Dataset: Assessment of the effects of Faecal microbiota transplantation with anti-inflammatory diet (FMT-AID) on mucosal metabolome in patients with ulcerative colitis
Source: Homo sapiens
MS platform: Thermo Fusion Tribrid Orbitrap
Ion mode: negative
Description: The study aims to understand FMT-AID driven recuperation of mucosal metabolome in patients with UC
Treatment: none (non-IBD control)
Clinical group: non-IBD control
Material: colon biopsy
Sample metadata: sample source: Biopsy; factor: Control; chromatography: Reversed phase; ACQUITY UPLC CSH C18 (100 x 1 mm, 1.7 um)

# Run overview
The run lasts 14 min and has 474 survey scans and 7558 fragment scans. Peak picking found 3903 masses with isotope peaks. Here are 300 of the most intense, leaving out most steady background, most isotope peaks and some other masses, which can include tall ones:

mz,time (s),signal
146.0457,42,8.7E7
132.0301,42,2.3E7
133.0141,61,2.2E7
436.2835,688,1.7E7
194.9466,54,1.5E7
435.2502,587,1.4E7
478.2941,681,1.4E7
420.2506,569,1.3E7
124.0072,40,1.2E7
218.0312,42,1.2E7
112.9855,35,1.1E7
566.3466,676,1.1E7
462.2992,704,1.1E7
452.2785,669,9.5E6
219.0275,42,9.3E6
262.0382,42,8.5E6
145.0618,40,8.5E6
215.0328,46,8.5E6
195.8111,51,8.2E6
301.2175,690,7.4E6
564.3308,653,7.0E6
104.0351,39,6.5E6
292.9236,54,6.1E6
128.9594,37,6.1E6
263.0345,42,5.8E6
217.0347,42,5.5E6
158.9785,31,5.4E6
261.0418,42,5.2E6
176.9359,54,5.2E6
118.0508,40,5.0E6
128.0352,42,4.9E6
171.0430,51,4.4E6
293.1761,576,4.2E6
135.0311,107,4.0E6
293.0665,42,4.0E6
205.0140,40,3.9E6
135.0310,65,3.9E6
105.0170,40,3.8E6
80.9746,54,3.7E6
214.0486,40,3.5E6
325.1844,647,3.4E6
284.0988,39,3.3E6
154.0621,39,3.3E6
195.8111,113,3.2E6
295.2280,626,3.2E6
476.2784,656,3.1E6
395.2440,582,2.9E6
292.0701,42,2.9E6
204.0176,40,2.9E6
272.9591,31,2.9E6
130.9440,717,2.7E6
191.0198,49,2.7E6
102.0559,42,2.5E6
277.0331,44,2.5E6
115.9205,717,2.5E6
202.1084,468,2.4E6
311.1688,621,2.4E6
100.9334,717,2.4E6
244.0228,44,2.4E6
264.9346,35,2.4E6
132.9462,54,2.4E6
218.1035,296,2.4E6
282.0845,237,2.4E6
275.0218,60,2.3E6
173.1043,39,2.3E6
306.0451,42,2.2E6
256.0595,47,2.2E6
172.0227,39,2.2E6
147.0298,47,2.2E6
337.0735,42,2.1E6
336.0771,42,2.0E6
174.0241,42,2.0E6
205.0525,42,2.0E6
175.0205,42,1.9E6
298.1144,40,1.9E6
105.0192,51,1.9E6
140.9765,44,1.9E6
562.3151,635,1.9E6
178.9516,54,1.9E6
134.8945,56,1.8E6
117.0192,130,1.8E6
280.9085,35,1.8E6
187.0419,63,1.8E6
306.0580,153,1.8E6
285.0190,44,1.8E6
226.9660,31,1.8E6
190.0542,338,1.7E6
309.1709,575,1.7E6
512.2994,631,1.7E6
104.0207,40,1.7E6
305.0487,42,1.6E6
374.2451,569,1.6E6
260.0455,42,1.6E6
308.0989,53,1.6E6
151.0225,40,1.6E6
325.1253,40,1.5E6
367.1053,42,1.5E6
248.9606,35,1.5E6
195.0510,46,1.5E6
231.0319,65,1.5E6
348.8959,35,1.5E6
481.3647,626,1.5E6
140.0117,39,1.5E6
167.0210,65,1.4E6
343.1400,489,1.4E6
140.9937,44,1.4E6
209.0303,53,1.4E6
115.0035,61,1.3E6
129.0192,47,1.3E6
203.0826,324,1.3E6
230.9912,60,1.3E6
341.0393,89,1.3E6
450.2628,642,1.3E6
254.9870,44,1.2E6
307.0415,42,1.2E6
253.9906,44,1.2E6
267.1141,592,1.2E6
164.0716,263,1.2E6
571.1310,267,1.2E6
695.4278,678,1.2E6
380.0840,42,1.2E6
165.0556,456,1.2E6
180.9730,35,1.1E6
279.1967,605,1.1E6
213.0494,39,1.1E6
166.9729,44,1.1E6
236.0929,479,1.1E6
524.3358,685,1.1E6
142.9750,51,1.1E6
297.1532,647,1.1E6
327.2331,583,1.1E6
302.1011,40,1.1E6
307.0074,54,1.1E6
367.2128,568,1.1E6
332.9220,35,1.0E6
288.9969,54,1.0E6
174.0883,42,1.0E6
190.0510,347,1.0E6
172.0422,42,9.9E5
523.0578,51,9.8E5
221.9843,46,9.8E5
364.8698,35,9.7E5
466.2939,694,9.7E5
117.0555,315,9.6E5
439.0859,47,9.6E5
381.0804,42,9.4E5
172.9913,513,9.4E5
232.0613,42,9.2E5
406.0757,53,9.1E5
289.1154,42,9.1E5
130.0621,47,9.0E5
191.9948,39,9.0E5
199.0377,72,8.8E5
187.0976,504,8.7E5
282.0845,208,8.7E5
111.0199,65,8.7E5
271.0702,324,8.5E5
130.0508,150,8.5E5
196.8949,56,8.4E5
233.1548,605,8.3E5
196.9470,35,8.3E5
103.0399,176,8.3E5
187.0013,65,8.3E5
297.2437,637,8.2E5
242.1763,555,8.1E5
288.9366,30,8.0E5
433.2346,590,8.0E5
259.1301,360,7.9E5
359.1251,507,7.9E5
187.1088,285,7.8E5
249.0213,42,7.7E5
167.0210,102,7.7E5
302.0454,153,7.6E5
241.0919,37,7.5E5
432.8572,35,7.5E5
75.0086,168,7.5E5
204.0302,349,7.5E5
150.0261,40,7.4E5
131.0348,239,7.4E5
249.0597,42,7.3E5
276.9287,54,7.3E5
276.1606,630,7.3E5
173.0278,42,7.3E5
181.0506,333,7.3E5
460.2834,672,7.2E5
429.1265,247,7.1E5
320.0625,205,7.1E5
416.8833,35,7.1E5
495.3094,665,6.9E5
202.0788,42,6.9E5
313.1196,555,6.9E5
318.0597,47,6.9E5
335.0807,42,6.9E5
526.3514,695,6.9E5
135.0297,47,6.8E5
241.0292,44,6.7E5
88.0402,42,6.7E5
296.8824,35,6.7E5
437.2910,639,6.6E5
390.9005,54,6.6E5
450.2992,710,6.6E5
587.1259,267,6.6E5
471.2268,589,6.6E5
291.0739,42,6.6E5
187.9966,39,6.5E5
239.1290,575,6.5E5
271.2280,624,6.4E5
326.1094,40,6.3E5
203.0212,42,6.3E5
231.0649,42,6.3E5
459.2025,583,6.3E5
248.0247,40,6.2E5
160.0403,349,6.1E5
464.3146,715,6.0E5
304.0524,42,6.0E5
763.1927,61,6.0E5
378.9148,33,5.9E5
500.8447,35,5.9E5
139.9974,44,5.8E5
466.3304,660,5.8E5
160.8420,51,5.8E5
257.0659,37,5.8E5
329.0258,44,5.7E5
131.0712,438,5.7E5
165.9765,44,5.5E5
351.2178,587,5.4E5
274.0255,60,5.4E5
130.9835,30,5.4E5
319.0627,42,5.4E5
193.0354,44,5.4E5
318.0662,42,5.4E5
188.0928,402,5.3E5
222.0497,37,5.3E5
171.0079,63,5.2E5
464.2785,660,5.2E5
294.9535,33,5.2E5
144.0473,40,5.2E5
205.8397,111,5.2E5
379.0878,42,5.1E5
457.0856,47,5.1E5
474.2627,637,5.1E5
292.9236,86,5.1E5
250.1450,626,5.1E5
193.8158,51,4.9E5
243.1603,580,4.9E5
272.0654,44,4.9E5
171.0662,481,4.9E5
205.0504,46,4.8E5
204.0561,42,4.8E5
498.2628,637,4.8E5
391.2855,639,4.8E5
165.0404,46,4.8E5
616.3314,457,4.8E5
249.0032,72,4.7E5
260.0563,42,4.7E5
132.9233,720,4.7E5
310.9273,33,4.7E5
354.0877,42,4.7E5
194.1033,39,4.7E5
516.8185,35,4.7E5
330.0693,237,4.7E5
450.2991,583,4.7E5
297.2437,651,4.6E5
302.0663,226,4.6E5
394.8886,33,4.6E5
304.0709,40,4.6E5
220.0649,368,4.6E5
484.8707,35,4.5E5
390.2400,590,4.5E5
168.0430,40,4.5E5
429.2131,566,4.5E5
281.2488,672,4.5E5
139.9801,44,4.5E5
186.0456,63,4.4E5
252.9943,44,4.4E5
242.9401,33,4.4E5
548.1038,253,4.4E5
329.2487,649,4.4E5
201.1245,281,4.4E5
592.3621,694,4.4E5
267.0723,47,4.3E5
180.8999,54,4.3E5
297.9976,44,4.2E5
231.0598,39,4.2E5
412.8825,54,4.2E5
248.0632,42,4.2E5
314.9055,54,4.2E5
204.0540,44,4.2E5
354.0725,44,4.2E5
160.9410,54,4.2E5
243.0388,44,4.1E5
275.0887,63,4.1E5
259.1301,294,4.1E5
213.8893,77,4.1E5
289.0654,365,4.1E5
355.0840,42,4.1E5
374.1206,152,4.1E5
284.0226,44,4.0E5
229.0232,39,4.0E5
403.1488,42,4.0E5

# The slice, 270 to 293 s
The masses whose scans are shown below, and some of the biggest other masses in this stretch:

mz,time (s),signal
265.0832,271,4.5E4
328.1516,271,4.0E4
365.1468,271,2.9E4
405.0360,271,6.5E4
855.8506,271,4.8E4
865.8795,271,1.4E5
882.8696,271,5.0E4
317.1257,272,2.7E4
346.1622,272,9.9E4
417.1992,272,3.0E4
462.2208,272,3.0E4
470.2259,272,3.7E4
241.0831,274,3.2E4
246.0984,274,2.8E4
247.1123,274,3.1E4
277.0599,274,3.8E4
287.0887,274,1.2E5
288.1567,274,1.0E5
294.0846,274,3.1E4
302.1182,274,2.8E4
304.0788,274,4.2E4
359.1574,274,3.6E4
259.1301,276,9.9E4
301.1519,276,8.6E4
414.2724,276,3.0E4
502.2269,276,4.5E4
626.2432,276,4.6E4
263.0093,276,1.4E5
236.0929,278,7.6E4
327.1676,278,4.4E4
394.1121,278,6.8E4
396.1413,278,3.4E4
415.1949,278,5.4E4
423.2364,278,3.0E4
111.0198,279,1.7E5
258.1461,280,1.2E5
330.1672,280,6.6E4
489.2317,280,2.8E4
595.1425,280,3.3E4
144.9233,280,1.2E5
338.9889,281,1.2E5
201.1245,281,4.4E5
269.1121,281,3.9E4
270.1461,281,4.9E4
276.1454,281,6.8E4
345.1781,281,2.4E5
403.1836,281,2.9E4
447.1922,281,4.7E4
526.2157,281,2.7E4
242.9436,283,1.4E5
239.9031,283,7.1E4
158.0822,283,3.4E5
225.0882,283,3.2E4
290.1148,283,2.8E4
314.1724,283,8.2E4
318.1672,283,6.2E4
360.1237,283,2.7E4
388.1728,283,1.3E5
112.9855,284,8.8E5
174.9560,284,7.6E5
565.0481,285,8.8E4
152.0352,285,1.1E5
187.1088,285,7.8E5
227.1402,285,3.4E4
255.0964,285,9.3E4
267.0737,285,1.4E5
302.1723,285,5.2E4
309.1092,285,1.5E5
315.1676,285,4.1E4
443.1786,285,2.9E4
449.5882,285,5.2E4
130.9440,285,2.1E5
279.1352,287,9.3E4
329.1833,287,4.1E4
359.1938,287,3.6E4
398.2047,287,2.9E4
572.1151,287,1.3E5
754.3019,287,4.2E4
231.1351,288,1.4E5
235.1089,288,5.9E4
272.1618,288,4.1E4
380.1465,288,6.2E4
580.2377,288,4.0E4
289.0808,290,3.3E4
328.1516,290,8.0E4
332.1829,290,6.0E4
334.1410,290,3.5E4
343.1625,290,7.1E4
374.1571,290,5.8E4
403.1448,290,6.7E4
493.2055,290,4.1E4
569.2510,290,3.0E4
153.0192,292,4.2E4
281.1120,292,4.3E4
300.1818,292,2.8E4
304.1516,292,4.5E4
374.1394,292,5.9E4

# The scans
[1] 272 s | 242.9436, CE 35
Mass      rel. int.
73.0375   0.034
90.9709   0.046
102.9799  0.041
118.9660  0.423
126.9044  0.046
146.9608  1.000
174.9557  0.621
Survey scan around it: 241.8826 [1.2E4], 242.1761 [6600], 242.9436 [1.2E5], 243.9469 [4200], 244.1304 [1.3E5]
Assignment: Likely inorganic or metal-containing ion. Estimated probability 0.80.

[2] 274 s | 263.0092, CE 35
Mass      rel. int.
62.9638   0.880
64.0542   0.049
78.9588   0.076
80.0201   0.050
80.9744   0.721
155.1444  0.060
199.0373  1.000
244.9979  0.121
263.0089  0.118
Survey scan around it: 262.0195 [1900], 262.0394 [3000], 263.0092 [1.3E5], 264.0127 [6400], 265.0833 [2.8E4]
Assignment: Ion formula probably C5H13O8P2-. Estimated probability 0.89.
Assigned peaks:
- 263.0089: precursor
- 244.9979: C5H11O7P2- loss of H2O
- 80.9744: H2O3P- loss of C5H11O5P
- 78.9588: O3P- loss of C5H13O5P

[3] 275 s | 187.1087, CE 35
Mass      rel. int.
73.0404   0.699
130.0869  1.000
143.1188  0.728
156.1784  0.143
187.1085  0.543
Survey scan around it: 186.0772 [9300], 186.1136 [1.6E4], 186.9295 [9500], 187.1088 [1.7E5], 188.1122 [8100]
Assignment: Tentatively Gly-Leu, CC(C)CC(NC(=O)CN)C(=O)O or a related isomer (C8H16N2O3, [M-H]-). Estimated probability 0.59. Likely class: Carboxylic acids and derivatives.
Assigned peaks:
- 187.1085: precursor
- 143.1188: C7H15N2O- loss of CO2
- 130.0869: C6H12NO2- loss of C2H3NO
- 73.0404: C2H5N2O- loss of C6H10O2

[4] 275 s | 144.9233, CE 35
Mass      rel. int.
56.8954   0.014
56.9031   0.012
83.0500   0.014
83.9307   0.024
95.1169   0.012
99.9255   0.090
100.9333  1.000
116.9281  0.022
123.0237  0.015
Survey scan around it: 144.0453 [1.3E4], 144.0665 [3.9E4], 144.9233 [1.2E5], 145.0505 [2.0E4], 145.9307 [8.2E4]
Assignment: Likely inorganic or metal-containing ion. Estimated probability 0.80.

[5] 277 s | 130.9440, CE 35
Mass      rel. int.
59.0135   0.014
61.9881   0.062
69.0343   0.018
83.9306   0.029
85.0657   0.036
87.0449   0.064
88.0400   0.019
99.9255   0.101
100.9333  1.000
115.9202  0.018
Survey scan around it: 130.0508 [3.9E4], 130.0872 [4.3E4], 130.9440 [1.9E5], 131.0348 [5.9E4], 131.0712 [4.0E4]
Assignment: Likely inorganic or metal-containing ion. Estimated probability 0.80.

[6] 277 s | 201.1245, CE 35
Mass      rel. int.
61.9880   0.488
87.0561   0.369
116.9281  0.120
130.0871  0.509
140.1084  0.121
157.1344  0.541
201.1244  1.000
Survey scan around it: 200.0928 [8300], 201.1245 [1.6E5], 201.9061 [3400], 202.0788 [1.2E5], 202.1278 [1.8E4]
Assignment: C9H18N2O3, [M-H]-: Ala-Leu or an isomer (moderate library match). O=C(NC(CC(C)C)C(=O)O)C(C)N Ambiguous: Ala-Ile (CCC(C)C(NC(=O)C(C)N)C(=O)O) fits too.
Assigned peaks:
- 201.1244: precursor
- 157.1344: C8H17N2O- loss of CO2
- 140.1084: C8H14NO- loss of CH3NO2
- 130.0871: C6H12NO2- loss of C3H5NO
- 87.0561: C3H7N2O- loss of C6H10O2

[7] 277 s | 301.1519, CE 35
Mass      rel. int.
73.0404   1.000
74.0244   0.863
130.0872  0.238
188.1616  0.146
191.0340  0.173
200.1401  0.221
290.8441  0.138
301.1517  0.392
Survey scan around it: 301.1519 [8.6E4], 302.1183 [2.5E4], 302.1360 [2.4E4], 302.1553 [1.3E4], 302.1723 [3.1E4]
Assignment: Ion formula probably C12H21N4O5-. Estimated probability 0.71.
Assigned peaks:
- 301.1517: precursor
- 200.1401: C9H18N3O2- loss of C3H3NO3
- 130.0872: C6H12NO2- loss of C6H9N3O3
- 74.0244: C2H4NO2-
- 73.0404: C2H5N2O-

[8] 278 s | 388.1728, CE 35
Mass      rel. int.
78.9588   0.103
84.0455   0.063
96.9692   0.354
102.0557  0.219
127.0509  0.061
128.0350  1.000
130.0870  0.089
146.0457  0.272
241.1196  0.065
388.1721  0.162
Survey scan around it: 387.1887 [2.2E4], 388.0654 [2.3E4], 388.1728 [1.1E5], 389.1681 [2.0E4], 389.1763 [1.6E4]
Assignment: Ion C16H26N3O8-, likely [M-H]- of C16H27N3O8; structure open. Estimated probability 0.94.
Possible structures for C16H27N3O8 [M-H]- (probability):
- CC(C)CC(NC(=O)CCC(N)C(=O)O)C(=O)NC(CCC(=O)O)C(=O)O: 7%
- Glu-Ile-Glu, CCC(C)C(NC(=O)C(N)CCC(=O)O)C(=O)NC(CCC(=O)O)C(=O)O: 7%
- Glu-Leu-Glu, CC(C)CC(NC(=O)C(N)CCC(=O)O)C(=O)NC(CCC(=O)O)C(=O)O: 6%
- other: 80%
Assigned peaks:
- 388.1721: precursor
- 241.1196: C11H17N2O4- loss of C5H9NO4
- 146.0457: C5H8NO4-
- 130.0870: C6H12NO2-
- 128.0350: C5H6NO3-
- 127.0509: C5H7N2O2-
- 102.0557: C4H8NO2-
- 84.0455: C4H6NO-

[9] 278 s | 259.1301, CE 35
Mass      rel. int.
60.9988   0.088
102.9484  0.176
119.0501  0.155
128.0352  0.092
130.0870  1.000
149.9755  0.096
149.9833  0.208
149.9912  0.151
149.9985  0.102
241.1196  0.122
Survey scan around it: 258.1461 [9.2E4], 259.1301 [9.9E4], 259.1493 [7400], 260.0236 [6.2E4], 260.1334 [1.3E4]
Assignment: The ion is C11H19N2O5-. Estimated probability 0.98. Likely class: Carboxylic acids and derivatives.
Assigned peaks:
- 241.1196: C11H17N2O4- loss of H2O
- 130.0870: C6H12NO2- loss of C5H7NO3
- 128.0352: C5H6NO3- loss of C6H13NO2
- 119.0501: C8H7O-

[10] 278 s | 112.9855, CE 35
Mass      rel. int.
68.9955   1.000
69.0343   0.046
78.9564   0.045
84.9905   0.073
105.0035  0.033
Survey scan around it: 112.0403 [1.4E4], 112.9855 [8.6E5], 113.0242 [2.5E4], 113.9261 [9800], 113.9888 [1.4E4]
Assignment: [M-H]- of C2HF3O2, probably Trifluoroacetic acid, O=C(O)C(F)(F)F. Estimated probability 0.81. Likely class: Carboxylic acids and derivatives.
Possible structures for C2HF3O2 [M-H]- (probability):
- Trifluoroacetic acid, O=C(O)C(F)(F)F: 81%
- other: 19%
Assigned peaks:
- 84.9905: CF3O- loss of CO
- 68.9955: CF3- loss of CO2

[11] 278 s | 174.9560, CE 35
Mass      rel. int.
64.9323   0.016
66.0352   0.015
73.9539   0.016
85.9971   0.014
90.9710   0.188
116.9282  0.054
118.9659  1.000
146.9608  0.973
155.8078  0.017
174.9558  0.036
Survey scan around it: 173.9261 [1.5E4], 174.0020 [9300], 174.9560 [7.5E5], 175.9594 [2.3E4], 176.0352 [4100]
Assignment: Likely calcium adduct ion: CaC3H3O6-. Estimated probability 0.89.

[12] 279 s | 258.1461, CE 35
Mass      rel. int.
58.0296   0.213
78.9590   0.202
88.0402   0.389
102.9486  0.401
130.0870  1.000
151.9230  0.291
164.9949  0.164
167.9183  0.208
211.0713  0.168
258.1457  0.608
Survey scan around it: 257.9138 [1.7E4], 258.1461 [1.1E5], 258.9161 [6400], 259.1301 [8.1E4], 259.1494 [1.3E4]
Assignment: Ion formula probably C11H20N3O4-. Estimated probability 0.75. Likely class: Carboxylic acids and derivatives.
Assigned peaks:
- 258.1457: precursor
- 130.0870: C6H12NO2- loss of C5H8N2O2
- 88.0402: C3H6NO2- loss of C8H14N2O2
- 58.0296: C2H4NO-

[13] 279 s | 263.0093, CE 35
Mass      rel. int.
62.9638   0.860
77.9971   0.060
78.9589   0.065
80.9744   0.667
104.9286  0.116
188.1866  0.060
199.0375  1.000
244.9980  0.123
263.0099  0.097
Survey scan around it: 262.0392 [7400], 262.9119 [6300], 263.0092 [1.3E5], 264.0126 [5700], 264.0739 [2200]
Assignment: Ion formula probably C5H13O8P2-. Estimated probability 0.89.
Assigned peaks:
- 263.0099: precursor
- 244.9980: C5H11O7P2- loss of H2O
- 80.9744: H2O3P- loss of C5H11O5P
- 78.9589: O3P- loss of C5H13O5P

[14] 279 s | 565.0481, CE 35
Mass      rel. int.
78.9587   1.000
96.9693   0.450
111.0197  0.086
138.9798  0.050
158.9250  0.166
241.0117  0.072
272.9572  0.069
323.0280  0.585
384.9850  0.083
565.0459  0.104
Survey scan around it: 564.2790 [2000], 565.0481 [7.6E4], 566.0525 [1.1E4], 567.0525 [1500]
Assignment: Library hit: Uridine diphosphate glucose; C15H24N2O17P2; [M-H]-; O=c1nc(O)ccn1C1OC(COP(=O)(O)OP(=O)(O)OC2OC(CO)C(O)C(O)C2O)C(O)C1O. Stereochemistry is not determined.
Assigned peaks:
- 565.0459: precursor
- 323.0280: C9H12N2O9P-
- 241.0117: C6H10O8P-
- 138.9798: C2H4O5P-
- 111.0197: C4H3N2O2-
- 96.9693: H2O4P-
- 78.9587: O3P-

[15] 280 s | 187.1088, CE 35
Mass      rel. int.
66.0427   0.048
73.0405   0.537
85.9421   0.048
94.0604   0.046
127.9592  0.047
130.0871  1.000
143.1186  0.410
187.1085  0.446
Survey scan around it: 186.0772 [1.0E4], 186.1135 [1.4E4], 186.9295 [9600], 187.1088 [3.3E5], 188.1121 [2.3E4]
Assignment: Tentatively Gly-Leu, CC(C)CC(NC(=O)CN)C(=O)O or a related isomer (C8H16N2O3, [M-H]-). Estimated probability 0.59. Likely class: Carboxylic acids and derivatives.
Assigned peaks:
- 187.1085: precursor
- 143.1186: C7H15N2O- loss of CO2
- 130.0871: C6H12NO2- loss of C2H3NO
- 73.0405: C2H5N2O- loss of C6H10O2

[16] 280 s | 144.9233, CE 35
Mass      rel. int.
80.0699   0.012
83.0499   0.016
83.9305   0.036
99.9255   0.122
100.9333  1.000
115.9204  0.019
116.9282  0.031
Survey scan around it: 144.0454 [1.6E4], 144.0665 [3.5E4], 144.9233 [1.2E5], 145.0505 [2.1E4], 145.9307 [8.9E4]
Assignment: Likely inorganic or metal-containing ion. Estimated probability 0.80.

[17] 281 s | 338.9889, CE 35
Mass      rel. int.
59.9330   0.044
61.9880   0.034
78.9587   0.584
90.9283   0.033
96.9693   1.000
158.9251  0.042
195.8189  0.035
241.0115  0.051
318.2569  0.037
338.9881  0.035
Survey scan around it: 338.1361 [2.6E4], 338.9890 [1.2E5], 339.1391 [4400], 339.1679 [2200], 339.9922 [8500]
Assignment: Ion C6H13O12P2-, likely [M-H]- of C6H14O12P2; structure open. Estimated probability 0.98. Likely class: Organooxygen compounds.
Assigned peaks:
- 338.9881: precursor
- 241.0115: C6H10O8P- loss of H3PO4
- 96.9693: H2O4P-
- 78.9587: O3P-

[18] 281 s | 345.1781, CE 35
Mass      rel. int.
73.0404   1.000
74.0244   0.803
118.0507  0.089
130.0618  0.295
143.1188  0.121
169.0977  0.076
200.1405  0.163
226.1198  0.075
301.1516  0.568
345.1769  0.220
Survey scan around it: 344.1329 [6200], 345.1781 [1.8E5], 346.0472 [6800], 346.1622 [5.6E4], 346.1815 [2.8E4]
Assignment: Ion C14H25N4O6-, likely [M-H]- of C14H26N4O6; structure open. Estimated probability 0.98.
Assigned peaks:
- 345.1769: precursor
- 301.1516: C12H21N4O5- loss of C2H4O
- 226.1198: C10H16N3O3- loss of C4H9NO3
- 200.1405: C9H18N3O2- loss of C5H7NO4
- 169.0977: C8H13N2O2- loss of C6H12N2O4
- 143.1188: C7H15N2O-
- 130.0618: C4H8N3O2-
- 118.0507: C4H8NO3-
- 74.0244: C2H4NO2-
- 73.0404: C2H5N2O-

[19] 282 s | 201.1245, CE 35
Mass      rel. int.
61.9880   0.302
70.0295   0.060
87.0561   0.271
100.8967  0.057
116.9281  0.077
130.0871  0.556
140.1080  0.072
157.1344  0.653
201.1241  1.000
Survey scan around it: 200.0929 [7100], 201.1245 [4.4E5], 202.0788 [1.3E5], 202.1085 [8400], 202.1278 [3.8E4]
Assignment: Putatively Ala-Leu (C9H18N2O3, [M-H]-): CC(C)CC(NC(=O)C(C)N)C(=O)O The isomer Ala-Ile (CCC(C)C(NC(=O)C(C)N)C(=O)O) fits about as well. (Organic acids and derivatives > Carboxylic acids and derivatives).
Assigned peaks:
- 201.1241: precursor
- 157.1344: C8H17N2O- loss of CO2
- 140.1080: C8H14NO- loss of CH3NO2
- 130.0871: C6H12NO2- loss of C3H5NO
- 87.0561: C3H7N2O- loss of C6H10O2
- 70.0295: C3H4NO- loss of C6H13NO2

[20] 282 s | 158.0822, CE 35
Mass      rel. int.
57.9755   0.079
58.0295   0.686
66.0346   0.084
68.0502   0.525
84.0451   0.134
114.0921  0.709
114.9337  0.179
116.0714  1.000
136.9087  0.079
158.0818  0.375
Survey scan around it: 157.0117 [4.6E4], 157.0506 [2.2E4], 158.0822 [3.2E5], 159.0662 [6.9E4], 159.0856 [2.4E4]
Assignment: The ion is C7H12NO3-. Estimated probability 1.00.
Assigned peaks:
- 158.0818: precursor
- 116.0714: C5H10NO2- loss of C2H2O
- 114.0921: C6H12NO- loss of CO2
- 84.0451: C4H6NO- loss of C3H6O2
- 68.0502: C4H6N- loss of C3H6O3
- 66.0346: C4H4N- loss of C3H8O3
- 58.0295: C2H4NO- loss of C5H8O2

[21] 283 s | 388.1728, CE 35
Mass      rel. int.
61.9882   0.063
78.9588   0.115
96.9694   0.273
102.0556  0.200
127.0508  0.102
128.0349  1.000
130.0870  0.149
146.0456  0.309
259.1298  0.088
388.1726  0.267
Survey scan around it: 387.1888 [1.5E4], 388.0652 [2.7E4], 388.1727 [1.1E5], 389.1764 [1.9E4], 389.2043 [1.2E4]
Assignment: The ion is C16H26N3O8-. Estimated probability 1.00.
Assigned peaks:
- 388.1726: precursor
- 259.1298: C11H19N2O5- loss of C5H7NO3
- 146.0456: C5H8NO4-
- 130.0870: C6H12NO2-
- 128.0349: C5H6NO3-
- 127.0508: C5H7N2O2-
- 102.0556: C4H8NO2-

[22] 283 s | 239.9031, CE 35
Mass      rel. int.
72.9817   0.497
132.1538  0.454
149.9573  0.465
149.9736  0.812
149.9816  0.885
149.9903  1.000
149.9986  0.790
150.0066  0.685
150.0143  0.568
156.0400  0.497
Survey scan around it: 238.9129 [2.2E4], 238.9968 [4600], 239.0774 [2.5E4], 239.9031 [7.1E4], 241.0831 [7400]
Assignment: Ion formula probably C6HCl3NO3-. This scan alone may not settle the call. Much of the strong signal is not assigned to this ion.

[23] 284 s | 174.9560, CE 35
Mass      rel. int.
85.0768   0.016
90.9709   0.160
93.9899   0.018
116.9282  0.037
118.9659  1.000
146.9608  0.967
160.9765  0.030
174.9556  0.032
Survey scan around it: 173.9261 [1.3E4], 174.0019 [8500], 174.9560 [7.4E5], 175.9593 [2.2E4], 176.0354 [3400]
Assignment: Likely calcium adduct ion: CaC3H3O6-. Estimated probability 0.89.

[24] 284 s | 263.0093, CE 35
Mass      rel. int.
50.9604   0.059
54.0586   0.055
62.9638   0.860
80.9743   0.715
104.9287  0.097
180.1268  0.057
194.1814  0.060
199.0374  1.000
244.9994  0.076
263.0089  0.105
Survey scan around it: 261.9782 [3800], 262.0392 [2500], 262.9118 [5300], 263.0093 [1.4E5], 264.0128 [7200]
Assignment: Ion formula probably C5H13O8P2-. Estimated probability 0.89.
Assigned peaks:
- 263.0089: precursor
- 80.9743: H2O3P- loss of C5H11O5P

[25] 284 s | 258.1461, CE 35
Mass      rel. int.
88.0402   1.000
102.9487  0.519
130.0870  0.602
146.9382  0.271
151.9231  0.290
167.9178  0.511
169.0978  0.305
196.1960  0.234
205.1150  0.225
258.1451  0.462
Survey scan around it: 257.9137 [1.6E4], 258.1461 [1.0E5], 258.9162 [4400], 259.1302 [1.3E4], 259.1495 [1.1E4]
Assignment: Ion formula probably C11H20N3O4-. This scan alone may not settle the call. Much of the strong signal is not assigned to this ion.

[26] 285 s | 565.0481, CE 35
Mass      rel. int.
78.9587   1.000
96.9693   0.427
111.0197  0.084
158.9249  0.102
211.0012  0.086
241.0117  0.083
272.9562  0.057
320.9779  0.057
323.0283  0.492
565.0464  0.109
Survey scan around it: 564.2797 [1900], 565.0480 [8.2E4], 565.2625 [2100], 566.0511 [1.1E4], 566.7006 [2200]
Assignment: C15H24N2O17P2, seen as [M-H]-. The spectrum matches Uridine diphosphate glucose, O=c1nc(O)ccn1C1OC(COP(=O)(O)OP(=O)(O)OC2OC(CO)C(O)C(O)C2O)C(O)C1O (MSI level 2). No standard was run, so an isomer is possible.
Assigned peaks:
- 565.0464: precursor
- 323.0283: C9H12N2O9P-
- 320.9779: C6H11O11P2-
- 272.9562: C5H7O9P2-
- 241.0117: C6H10O8P-
- 211.0012: C5H8O7P-
- 111.0197: C4H3N2O2-
- 96.9693: H2O4P-
- 78.9587: O3P-

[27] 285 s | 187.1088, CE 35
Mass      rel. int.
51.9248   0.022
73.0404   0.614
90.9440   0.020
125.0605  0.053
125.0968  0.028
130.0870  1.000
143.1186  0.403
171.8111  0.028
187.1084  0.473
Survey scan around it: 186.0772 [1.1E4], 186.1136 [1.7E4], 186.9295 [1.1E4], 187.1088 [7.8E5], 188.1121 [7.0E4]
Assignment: The ion is C8H15N2O3-. Estimated probability 1.00. Likely class: Carboxylic acids and derivatives.
Assigned peaks:
- 187.1084: precursor
- 143.1186: C7H15N2O- loss of CO2
- 130.0870: C6H12NO2- loss of C2H3NO
- 125.0605: C7H9O2- loss of CH6N2O
- 73.0404: C2H5N2O- loss of C6H10O2

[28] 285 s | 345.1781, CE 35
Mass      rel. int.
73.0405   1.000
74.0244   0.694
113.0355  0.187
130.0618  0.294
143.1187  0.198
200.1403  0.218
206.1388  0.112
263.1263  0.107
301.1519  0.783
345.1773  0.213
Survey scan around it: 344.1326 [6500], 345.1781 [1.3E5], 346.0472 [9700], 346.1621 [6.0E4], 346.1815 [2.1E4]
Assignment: Ion C14H25N4O6-, likely [M-H]- of C14H26N4O6; structure open. Estimated probability 0.97.
Assigned peaks:
- 345.1773: precursor
- 301.1519: C12H21N4O5- loss of C2H4O
- 263.1263: C13H17N3O3-•
- 206.1388: C9H20NO4- loss of C5H5N3O2
- 200.1403: C9H18N3O2- loss of C5H7NO4
- 143.1187: C7H15N2O-
- 130.0618: C4H8N3O2-
- 113.0355: C4H5N2O2-
- 74.0244: C2H4NO2-
- 73.0405: C2H5N2O-

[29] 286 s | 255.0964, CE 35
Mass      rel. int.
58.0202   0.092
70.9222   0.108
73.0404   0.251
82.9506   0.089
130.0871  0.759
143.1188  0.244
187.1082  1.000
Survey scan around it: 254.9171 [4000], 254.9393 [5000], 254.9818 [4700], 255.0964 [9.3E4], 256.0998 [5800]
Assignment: Appears at about the same time as scan 3, and the two masses fit one molecule, C8H16N2O3, as [M-H]- there and [M-H+HCOONa]- here. Tentatively Gly-Leu, CC(C)CC(NC(=O)CN)C(=O)O or a related isomer (C8H16N2O3, [M-H+HCOONa]-). Estimated probability 0.53. Likely class: Carboxylic acids and derivatives. Another ion of the same compound would help confirm this.
Assigned peaks:
- 187.1082: C8H15N2O3- loss of CHNaO2
- 143.1188: C7H15N2O- loss of C2HNaO4
- 130.0871: C6H12NO2- loss of C3H4NNaO3
- 73.0404: C2H5N2O- loss of C7H11NaO4

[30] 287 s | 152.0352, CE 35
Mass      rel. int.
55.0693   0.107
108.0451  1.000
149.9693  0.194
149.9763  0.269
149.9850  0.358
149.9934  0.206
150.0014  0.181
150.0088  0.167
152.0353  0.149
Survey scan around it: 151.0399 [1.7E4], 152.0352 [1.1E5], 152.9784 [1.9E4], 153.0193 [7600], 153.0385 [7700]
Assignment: The ion is C7H6NO3-. This scan alone may not settle the call. Much of the strong signal is not assigned to this ion.

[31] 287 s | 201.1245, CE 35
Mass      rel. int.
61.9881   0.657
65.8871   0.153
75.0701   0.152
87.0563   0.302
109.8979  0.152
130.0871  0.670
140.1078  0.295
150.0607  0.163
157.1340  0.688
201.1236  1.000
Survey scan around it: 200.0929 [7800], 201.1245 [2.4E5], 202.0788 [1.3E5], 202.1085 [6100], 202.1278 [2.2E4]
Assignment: The ion is C9H17N2O3-. Estimated probability 1.00. Likely class: Carboxylic acids and derivatives.
Assigned peaks:
- 201.1236: precursor
- 157.1340: C8H17N2O- loss of CO2
- 140.1078: C8H14NO- loss of CH3NO2
- 130.0871: C6H12NO2- loss of C3H5NO
- 87.0563: C3H7N2O- loss of C6H10O2

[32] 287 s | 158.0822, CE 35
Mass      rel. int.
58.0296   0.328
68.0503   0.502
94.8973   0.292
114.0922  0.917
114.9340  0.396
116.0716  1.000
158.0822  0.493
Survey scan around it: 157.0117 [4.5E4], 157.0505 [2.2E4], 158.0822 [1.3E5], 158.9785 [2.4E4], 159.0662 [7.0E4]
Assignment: Tentatively C2:0 N-Acyl 5-aminovaleric acid, CC(=O)NCCCCC(=O)O (C7H13NO3, [M-H]-). Estimated probability 0.68.
Possible structures for C7H13NO3 [M-H]- (probability):
- C2:0 N-Acyl 5-aminovaleric acid, CC(=O)NCCCCC(=O)O: 68%
- N-acetylnorvaline, CCCC(NC(C)=O)C(=O)O: 8%
- other: 24%
Assigned peaks:
- 158.0822: precursor
- 116.0716: C5H10NO2- loss of C2H2O
- 114.0922: C6H12NO- loss of CO2
- 68.0503: C4H6N- loss of C3H6O3
- 58.0296: C2H4NO- loss of C5H8O2

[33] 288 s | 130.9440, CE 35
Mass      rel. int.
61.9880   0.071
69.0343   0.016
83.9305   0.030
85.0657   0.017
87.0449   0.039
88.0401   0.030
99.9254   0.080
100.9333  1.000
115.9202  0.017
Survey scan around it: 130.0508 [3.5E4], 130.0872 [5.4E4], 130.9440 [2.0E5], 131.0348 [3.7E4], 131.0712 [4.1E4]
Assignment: Likely inorganic or metal-containing ion. Estimated probability 0.80.

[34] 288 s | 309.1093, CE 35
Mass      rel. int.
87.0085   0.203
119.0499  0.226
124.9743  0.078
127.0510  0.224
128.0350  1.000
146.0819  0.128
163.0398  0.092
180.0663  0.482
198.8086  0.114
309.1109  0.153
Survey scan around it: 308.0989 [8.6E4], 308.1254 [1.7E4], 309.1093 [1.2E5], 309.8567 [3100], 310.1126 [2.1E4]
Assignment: The ion is C14H17N2O6-. Estimated probability 1.00. Likely class: Carboxylic acids and derivatives.
Assigned peaks:
- 309.1109: precursor
- 180.0663: C9H10NO3- loss of C5H7NO3
- 163.0398: C9H7O3- loss of C5H10N2O3
- 146.0819: C6H12NO3- loss of C8H5NO3
- 128.0350: C5H6NO3- loss of C9H11NO3
- 127.0510: C5H7N2O2- loss of C9H10O4
- 119.0499: C8H7O- loss of C6H10N2O5
- 87.0085: C3H3O3-

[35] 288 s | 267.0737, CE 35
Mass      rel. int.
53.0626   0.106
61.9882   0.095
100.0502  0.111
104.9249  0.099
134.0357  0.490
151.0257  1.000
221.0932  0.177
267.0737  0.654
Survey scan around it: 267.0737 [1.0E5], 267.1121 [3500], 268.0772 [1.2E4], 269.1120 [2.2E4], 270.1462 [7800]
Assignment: Ion formula probably C10H11N4O5-. Estimated probability 0.77.
Possible structures for C10H12N4O5 [M-H]- (probability):
- Oxetanocin X, OCC1OC(n2cnc3c(O)nc(O)nc32)C1CO: 20%
- O=c1[nH]c(=O)c2ncn(C3CC(O)C(CO)O3)c2[nH]1: 6%
- O=c1ncc2[nH]c(=O)n(C3CC(O)C(CO)O3)c2[nH]1: 4%
- xanthosine, O=c1nc(O)c2c(ncn2C2CC(O)C(CO)O2)[nH]1: 4%
- other: 66%
Assigned peaks:
- 267.0737: precursor
- 151.0257: C5H3N4O2- loss of C5H8O3
- 134.0357: C6H4N3O- loss of C4H7NO4

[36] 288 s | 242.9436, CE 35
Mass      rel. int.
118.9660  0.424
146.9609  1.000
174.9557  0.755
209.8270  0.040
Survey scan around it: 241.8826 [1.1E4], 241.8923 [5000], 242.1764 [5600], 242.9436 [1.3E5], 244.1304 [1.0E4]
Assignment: Likely inorganic or metal-containing ion. This scan alone may not settle the call. Estimated probability 0.78.

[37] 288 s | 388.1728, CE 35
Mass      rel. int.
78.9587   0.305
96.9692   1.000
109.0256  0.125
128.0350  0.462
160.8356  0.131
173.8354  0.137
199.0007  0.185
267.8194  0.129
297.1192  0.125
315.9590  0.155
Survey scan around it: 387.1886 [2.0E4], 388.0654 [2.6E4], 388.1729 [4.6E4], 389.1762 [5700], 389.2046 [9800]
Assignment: The ion is C16H26N3O8-. This scan alone may not settle the call. Much of the strong signal is not assigned to this ion.

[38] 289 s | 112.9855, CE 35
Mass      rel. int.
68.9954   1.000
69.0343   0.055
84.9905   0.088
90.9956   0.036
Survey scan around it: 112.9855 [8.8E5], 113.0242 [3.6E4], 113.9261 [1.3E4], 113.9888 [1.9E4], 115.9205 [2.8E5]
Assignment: [M-H]- of C2HF3O2, probably Trifluoroacetic acid, O=C(O)C(F)(F)F. Estimated probability 0.81. Likely class: Carboxylic acids and derivatives.
Possible structures for C2HF3O2 [M-H]- (probability):
- Trifluoroacetic acid, O=C(O)C(F)(F)F: 81%
- other: 19%
Assigned peaks:
- 84.9905: CF3O- loss of CO
- 68.9954: CF3- loss of CO2

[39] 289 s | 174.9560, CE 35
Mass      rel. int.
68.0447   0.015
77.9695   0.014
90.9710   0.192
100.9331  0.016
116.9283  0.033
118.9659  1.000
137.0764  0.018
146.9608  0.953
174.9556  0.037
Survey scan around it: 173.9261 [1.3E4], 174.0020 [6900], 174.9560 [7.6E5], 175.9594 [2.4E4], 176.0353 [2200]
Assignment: Likely calcium adduct ion: CaC3H3O6-. Estimated probability 0.89.

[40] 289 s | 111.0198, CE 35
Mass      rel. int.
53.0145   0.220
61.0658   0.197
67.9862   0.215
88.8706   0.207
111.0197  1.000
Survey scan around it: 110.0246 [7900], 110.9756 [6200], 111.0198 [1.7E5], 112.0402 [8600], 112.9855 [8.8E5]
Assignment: Ion formula probably C4H3N2O2-.

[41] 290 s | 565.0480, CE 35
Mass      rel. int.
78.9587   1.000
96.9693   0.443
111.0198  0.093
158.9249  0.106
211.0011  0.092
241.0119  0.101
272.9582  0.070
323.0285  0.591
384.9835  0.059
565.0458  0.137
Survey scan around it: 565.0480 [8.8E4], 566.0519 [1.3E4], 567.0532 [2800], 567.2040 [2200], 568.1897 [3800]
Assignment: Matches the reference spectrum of Uridine diphosphate glucose. Formula C15H24N2O17P2, ion [M-H]-, structure O=c1nc(O)ccn1C1OC(COP(=O)(O)OP(=O)(O)OC2OC(CO)C(O)C(O)C2O)C(O)C1O. A positional isomer or stereoisomer could give the same spectrum.
Assigned peaks:
- 565.0458: precursor
- 384.9835: C9H11N2O11P2- loss of C6H12O6
- 323.0285: C9H12N2O9P-
- 241.0119: C6H10O8P-
- 211.0011: C5H8O7P-
- 111.0198: C4H3N2O2-
- 96.9693: H2O4P-
- 78.9587: O3P-

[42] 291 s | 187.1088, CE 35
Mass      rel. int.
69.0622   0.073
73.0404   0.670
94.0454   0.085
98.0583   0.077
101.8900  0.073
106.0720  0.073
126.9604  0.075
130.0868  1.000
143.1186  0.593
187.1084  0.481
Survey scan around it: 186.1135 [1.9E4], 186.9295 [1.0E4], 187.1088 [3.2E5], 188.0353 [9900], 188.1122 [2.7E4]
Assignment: Elutes with scan 31, and the two masses fit one molecule, C7H14N2O, as [M+CH3COO]- there and [M+HCOO]- here. The ion is then C8H15N2O3-.
Possible structures for C8H16N2O3 [M-H]- (probability):
- Gly-Leu, CC(C)CC(NC(=O)CN)C(=O)O: 28%
- other: 72%
Assigned peaks:
- 187.1084: precursor
- 143.1186: C7H15N2O- loss of CO2
- 130.0868: C6H12NO2- loss of C2H3NO
- 73.0404: C2H5N2O- loss of C6H10O2

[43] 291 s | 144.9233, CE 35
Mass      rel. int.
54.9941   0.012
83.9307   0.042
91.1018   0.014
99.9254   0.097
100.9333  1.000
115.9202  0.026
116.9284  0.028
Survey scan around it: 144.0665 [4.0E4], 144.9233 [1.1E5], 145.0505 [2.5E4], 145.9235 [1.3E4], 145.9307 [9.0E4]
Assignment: Likely inorganic or metal-containing ion. Estimated probability 0.80.

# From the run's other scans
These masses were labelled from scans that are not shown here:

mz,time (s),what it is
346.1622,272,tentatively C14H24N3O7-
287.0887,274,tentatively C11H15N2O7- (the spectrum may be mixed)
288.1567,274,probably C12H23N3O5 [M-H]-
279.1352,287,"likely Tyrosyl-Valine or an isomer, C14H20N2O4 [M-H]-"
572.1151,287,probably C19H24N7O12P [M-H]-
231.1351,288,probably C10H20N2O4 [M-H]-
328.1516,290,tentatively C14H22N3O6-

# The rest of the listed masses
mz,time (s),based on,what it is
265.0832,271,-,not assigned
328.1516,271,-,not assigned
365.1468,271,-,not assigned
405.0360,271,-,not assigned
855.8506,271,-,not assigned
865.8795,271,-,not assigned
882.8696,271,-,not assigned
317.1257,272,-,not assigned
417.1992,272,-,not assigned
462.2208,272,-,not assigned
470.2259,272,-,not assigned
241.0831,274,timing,probably [M-H]- of the molecule that gives 287.0887 (tentatively C10H14N2O5)
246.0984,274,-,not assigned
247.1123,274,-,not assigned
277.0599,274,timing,probably [M+Cl]- of the molecule that gives 287.0887 (tentatively C10H14N2O5)
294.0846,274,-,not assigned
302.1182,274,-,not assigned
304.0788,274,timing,probably [M+NO3]- of the molecule that gives 287.0887 (tentatively C10H14N2O5)
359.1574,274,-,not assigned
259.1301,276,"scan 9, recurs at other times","C11H19N2O5- (perhaps background, or a peak's tail)"
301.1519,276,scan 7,tentatively C12H21N4O5-
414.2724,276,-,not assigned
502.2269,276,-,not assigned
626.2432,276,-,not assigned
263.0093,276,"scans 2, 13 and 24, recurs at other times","tentatively C5H13O8P2- (perhaps background, or a peak's tail)"
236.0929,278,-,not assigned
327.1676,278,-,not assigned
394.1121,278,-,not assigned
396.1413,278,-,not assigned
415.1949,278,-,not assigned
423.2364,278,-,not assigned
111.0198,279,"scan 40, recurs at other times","tentatively C4H3N2O2- (perhaps background, or a peak's tail)"
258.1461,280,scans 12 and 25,tentatively C11H20N3O4-
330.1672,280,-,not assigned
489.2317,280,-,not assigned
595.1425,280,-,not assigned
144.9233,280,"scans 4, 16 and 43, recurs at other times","probably an inorganic or metal-containing ion (perhaps background, or a peak's tail)"
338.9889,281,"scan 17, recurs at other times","probably C6H14O12P2 [M-H]- (perhaps background, or a peak's tail)"
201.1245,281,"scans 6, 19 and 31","putatively Ala-Leu or an isomer, C9H18N2O3 [M-H]-"
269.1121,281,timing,probably [M-H+HCOONa]- of the molecule that gives 201.1245 (putatively Ala-Leu or an isomer)
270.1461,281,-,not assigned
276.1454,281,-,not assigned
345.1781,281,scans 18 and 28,probably C14H26N4O6 [M-H]-
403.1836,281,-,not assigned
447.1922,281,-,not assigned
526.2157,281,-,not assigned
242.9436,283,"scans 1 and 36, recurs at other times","probably an inorganic or metal-containing ion (perhaps background, or a peak's tail)"
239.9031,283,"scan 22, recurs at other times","tentatively C6HCl3NO3- (the spectrum may be mixed) (perhaps background, or a peak's tail)"
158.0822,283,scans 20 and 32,"tentatively C2:0 N-Acyl 5-aminovaleric acid, C7H13NO3 [M-H]-"
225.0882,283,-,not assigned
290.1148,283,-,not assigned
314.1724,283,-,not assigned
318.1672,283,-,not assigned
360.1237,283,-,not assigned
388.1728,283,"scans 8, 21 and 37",probably C16H27N3O8 [M-H]-
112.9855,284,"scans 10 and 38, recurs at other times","likely Trifluoroacetic acid, C2HF3O2 [M-H]-, usually a lab contaminant (perhaps background, or a peak's tail)"
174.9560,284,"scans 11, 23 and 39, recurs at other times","probably a calcium adduct ion (perhaps background, or a peak's tail)"
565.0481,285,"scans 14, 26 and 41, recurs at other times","putatively Uridine diphosphate glucose or an isomer, C15H24N2O17P2 [M-H]- (perhaps background, or a peak's tail)"
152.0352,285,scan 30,probably C7H6NO3- (the spectrum may be mixed)
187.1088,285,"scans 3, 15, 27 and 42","tentatively Gly-Leu or an isomer, C8H16N2O3 [M-H]-"
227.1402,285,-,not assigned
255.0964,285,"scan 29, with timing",probably [M-H+HCOONa]- of the molecule that gives 187.1088 (tentatively Gly-Leu or an isomer)
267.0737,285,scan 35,tentatively C10H11N4O5-
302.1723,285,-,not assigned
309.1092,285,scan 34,C14H17N2O6-
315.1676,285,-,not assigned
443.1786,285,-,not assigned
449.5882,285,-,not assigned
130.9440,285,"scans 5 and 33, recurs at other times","probably an inorganic or metal-containing ion (perhaps background, or a peak's tail)"
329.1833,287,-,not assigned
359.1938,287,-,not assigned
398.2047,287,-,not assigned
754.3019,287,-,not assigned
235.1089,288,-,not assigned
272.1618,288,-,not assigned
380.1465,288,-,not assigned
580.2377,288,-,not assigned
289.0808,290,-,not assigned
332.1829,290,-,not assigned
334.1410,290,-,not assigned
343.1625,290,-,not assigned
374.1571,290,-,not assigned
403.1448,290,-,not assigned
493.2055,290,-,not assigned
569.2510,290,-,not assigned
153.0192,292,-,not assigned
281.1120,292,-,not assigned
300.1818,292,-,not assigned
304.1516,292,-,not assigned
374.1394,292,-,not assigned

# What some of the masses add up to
- At 274 s, 4 masses probably come from one molecule, C10H14N2O5: 287.0887 [M+HCOO]-, 241.0831 [M-H]-, 277.0599 [M+Cl]- and 304.0788 [M+NO3]-.
- At 281 s, 2 masses probably come from one molecule, putatively Ala-Leu or an isomer (C9H18N2O3): 201.1245 [M-H]- and 269.1121 [M-H+HCOONa]-.
- At 285 s, 2 masses probably come from one molecule, tentatively Gly-Leu or an isomer (C8H16N2O3): 187.1088 [M-H]- and 255.0964 [M-H+HCOONa]-.